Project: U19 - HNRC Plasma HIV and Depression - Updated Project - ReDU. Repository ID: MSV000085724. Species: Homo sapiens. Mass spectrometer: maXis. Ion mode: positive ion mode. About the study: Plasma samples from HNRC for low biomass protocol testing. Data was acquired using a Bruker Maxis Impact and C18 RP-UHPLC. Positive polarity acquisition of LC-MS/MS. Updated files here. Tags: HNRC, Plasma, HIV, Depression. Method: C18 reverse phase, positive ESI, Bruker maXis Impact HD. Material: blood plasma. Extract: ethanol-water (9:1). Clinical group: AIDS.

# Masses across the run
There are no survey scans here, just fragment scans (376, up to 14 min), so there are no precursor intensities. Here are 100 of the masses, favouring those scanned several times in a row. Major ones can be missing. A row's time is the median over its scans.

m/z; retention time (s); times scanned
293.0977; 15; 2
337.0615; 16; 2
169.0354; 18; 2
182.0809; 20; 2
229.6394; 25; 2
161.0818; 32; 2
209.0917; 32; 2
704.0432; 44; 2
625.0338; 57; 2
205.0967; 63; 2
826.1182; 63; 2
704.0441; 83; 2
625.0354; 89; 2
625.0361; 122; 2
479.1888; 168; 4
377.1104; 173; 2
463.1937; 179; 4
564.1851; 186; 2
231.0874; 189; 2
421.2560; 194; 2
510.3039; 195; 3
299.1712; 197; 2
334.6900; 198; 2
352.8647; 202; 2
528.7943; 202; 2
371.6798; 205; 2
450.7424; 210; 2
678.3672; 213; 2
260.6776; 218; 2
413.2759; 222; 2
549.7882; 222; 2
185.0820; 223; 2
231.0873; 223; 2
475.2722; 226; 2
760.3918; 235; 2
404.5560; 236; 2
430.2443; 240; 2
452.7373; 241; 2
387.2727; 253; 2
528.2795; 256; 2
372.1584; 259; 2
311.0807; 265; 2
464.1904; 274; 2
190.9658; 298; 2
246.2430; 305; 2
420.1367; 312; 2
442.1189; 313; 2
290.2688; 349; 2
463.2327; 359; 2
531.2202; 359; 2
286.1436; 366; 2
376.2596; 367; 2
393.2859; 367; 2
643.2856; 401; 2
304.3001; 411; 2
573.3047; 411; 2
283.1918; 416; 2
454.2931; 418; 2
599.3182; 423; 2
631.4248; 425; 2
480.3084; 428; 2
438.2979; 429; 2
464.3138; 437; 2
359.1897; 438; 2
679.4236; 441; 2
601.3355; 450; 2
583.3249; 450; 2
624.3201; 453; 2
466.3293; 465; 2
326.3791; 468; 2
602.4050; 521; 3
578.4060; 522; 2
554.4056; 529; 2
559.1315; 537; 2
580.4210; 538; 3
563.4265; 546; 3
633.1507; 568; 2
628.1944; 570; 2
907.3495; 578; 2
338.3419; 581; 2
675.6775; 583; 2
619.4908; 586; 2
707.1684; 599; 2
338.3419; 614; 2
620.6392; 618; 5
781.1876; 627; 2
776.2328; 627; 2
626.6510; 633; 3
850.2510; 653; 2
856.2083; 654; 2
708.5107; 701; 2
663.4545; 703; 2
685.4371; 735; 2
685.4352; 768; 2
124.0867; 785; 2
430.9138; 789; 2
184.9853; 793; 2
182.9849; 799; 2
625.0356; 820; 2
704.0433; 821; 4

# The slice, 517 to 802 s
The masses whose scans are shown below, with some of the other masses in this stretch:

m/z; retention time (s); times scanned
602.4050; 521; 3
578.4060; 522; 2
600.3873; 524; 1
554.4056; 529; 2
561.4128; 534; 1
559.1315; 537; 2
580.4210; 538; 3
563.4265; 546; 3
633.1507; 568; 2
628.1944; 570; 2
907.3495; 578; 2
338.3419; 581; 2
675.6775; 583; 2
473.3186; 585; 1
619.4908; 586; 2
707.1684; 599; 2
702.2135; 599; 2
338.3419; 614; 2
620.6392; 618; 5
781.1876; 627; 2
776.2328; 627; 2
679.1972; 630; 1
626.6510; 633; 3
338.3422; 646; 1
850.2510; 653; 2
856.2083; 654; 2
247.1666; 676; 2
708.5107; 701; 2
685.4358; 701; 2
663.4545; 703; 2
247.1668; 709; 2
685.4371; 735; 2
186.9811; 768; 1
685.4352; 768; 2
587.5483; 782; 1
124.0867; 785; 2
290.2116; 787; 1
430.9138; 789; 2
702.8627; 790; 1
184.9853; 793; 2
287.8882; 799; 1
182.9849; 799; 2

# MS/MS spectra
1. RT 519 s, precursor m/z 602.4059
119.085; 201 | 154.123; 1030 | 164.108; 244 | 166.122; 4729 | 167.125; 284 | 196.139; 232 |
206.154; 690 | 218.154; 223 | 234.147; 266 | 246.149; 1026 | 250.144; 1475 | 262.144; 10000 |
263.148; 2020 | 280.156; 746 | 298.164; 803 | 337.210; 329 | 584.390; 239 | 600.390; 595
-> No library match. Formula candidates: C35H56NO7+, score 0.59. If C35H56NO7+: peaks explained: 298.164 C15H24NO5+, 280.156 C15H22NO4+, 262.144 C15H20NO3+, 250.144 C14H20NO3+, 246.149 C15H20NO2+, 206.154 C13H20NO+, 166.122 C10H16NO+, 154.123 C9H16NO+.

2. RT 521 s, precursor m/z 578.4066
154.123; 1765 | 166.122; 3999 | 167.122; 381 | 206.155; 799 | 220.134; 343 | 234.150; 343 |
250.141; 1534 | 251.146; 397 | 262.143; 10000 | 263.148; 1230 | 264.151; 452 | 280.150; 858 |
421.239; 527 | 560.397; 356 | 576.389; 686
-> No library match. Formula candidates: C33H56NO7+, score 0.85. If right, neutral C33H55NO7, [M+H]+. If C33H56NO7+: fragments: 262.143 C15H20NO3+, 250.141 C14H20NO3+, 206.155 C13H20NO+, 166.122 C10H16NO+, 154.123 C9H16NO+.

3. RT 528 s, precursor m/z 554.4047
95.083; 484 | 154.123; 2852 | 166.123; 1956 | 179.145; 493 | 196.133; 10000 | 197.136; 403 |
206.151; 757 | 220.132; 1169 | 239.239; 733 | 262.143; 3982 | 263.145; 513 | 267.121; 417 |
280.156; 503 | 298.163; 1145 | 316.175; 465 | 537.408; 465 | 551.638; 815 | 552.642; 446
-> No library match. No formula scored well. Low-mass fragments fit 166.123 C10H16NO+, 154.123 C9H16NO+.

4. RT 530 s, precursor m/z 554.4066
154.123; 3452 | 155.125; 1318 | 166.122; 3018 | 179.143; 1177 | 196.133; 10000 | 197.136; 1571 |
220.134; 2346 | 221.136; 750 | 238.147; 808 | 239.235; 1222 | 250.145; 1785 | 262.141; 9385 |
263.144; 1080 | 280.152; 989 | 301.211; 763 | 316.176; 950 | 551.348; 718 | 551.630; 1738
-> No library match. Formula candidates: C31H56NO7+, score 0.43. Low-mass fragments fit 154.123 C9H16NO+.

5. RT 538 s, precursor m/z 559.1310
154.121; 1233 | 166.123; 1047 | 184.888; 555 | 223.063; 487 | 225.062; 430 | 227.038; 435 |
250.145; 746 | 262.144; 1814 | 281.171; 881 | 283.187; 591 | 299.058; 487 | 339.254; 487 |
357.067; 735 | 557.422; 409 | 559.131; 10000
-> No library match. Formula candidates: C24H33BrKN4O4+, score 0.28. Low-mass fragments fit 166.123 C10H16NO+.

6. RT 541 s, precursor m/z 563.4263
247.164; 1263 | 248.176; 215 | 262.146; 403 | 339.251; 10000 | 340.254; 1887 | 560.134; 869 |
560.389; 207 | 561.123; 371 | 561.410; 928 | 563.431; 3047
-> C32H60NaO6+; most likely C32H60O6 as [M+Na]+. No structure assigned. This scan alone may not settle the call. Confidence 0.71.

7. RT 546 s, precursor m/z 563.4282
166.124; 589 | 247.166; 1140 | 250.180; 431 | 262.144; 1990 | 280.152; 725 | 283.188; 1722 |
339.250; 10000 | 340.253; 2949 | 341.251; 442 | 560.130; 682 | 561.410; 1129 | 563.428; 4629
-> Tentative composition C32H60NaO6+. This scan alone may not settle the call. Confidence 0.72.
Assigned peaks:
563.428 = precursor
339.250 = C18H36NaO4+
247.166 = C14H24NaO2+

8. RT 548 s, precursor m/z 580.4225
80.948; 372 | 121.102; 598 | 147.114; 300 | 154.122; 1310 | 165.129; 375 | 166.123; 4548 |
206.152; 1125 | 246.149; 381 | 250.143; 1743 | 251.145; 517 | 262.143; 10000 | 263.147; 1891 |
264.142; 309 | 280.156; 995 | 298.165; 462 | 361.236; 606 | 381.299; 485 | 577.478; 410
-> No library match. Formula candidates: C33H58NO7+, score 0.50. If C33H58NO7+: assigned ions: 381.299 C23H41O4+, 361.236 C22H33O4+, 298.165 C15H24NO5+, 280.156 C15H22NO4+, 262.143 C15H20NO3+, 250.143 C14H20NO3+, 166.123 C10H16NO+, 154.122 C9H16NO+, 121.102 C9H13+.

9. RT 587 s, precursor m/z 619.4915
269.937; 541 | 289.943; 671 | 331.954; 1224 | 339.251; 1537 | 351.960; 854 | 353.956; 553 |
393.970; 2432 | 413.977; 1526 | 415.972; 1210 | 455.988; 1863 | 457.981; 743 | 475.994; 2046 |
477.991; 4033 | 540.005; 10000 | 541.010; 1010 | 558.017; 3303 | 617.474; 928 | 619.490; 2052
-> Tentative composition C36H68NaO6+. This ion alone may not settle the call. Much of the strong signal is not assigned to this ion.

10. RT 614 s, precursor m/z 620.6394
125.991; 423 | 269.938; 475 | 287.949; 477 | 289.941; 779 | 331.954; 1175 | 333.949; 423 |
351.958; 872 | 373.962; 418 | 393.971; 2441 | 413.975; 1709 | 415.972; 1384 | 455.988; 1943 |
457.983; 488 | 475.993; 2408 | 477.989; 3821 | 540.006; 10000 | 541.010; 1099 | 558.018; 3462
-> Likely inorganic or metal-containing ion. This scan alone may not settle the call. Confidence 0.64.

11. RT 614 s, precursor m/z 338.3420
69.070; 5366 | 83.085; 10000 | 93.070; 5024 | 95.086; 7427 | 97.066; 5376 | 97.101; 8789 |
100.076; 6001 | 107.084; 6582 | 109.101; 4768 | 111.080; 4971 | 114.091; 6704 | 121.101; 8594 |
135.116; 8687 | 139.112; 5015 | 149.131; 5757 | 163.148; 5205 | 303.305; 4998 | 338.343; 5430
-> C22H44NO+; most likely C22H43NO as [M+H]+. No structure assigned. Confidence 0.96. Likely class: Fatty Acyls.
Assigned peaks:
338.343 = precursor
303.305 = C22H39+ (H2O + NH3 lost)
163.148 = C12H19+
149.131 = C11H17+
139.112 = C9H15O+
135.116 = C10H15+
121.101 = C9H13+
114.091 = C6H12NO+
111.080 = C7H11O+
109.101 = C8H13+
107.084 = C8H11+
100.076 = C5H10NO+
97.101 = C7H13+
97.066 = C6H9O+
95.086 = C7H11+
93.070 = C7H9+
83.085 = C6H11+
69.070 = C5H9+

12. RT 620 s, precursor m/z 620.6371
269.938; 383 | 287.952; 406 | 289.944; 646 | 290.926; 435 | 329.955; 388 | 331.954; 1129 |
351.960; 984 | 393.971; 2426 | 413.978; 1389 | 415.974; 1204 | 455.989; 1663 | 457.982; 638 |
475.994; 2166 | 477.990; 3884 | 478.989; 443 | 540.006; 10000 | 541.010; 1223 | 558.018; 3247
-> Likely inorganic or metal-containing ion. This scan alone may not settle the call. Confidence 0.70.

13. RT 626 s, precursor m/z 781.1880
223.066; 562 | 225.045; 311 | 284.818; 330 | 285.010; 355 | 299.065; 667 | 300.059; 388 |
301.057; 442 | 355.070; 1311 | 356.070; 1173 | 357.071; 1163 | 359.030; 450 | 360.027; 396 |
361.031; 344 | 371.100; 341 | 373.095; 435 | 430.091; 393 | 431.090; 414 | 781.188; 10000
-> Likely siloxane background ion. This scan alone may not settle the call. Confidence 0.93.

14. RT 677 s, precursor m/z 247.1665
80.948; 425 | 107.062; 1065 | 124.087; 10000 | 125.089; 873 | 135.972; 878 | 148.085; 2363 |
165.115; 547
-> Tentative composition C12H19N6+. The call may need more than this one scan. Confidence 0.59.
Assigned peaks:
124.087 = C6H10N3+

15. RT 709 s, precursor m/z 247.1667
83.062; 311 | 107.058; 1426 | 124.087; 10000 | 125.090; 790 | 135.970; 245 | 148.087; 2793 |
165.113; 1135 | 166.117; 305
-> Tentative composition C12H19N6+. Confidence 0.74.
Assigned peaks:
165.113 = C8H13N4+ (C4H6N2 lost)
148.087 = C8H10N3+ (C4H9N3 lost)
124.087 = C6H10N3+

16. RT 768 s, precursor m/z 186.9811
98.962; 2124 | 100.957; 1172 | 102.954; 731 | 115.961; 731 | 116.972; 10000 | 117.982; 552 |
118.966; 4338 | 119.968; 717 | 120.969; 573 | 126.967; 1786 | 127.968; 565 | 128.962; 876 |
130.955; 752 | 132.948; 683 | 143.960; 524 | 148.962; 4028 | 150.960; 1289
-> Likely inorganic or metal-containing ion. Confidence 0.80.

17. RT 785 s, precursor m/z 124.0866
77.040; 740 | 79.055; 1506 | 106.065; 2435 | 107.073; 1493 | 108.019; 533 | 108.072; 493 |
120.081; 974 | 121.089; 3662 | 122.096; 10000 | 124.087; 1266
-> Composition C6H10N3+; not identified further. Possibly formed in the source. Much of the strong signal is not assigned to this ion.

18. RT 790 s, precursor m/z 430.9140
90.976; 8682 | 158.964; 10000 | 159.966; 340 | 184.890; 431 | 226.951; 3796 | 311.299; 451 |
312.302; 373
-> Likely salt cluster ion. Confidence 0.84.

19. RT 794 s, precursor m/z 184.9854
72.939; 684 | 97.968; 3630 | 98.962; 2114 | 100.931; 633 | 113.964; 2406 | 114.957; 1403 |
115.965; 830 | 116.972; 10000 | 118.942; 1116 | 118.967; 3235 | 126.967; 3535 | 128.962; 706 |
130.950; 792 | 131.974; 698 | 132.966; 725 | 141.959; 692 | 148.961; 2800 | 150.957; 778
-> Likely inorganic or metal-containing ion. Confidence 0.80.

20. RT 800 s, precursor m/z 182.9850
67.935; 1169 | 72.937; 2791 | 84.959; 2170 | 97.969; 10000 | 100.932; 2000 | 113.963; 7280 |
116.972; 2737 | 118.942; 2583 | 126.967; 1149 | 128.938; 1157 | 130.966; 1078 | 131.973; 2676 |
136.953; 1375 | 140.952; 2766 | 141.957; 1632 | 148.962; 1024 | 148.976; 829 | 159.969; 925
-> Likely inorganic or metal-containing ion. Confidence 0.80.

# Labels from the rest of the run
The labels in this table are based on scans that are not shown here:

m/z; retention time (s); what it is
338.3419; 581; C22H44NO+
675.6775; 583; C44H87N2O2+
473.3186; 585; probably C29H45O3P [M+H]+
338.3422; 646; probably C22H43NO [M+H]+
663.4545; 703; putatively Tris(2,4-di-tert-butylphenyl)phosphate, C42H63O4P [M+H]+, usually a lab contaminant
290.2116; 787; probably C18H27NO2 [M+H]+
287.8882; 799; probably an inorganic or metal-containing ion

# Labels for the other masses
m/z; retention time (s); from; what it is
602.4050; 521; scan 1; unknown
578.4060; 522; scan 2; unknown
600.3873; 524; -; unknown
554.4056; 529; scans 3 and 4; unknown
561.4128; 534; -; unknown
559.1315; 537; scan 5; unknown
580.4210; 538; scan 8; unknown
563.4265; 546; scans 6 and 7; probably C32H60O6 [M+Na]+
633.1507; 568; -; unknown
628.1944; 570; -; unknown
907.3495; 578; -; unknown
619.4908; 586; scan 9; tentatively C36H68NaO6+ (the spectrum may be mixed)
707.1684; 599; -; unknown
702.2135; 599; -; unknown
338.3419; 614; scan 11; probably C22H43NO [M+H]+
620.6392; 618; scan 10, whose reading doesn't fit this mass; unknown
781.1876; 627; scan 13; probably a siloxane background ion
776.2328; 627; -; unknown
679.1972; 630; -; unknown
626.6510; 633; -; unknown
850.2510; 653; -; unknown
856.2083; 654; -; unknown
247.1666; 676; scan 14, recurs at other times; tentatively C12H19N6+ (perhaps background, or a peak's tail)
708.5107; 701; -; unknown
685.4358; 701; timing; probably [M+Na]+ of the molecule that gives 663.4545 (putatively Tris(2,4-di-tert-butylphenyl)phosphate), usually a lab contaminant
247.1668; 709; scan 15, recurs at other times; tentatively C12H19N6+ (perhaps background, or a peak's tail)
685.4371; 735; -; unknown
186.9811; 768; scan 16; probably an inorganic or metal-containing ion
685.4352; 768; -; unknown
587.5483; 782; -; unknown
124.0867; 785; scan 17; probably C6H10N3+ (the spectrum may be mixed)
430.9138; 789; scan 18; probably a salt cluster ion
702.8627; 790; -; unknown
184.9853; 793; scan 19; probably an inorganic or metal-containing ion
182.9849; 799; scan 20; probably an inorganic or metal-containing ion

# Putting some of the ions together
- At 703 s, 2 masses probably come from one molecule, putatively Tris(2,4-di-tert-butylphenyl)phosphate (C42H63O4P), usually a lab contaminant: 663.4545 [M+H]+ and 685.4358 [M+Na]+.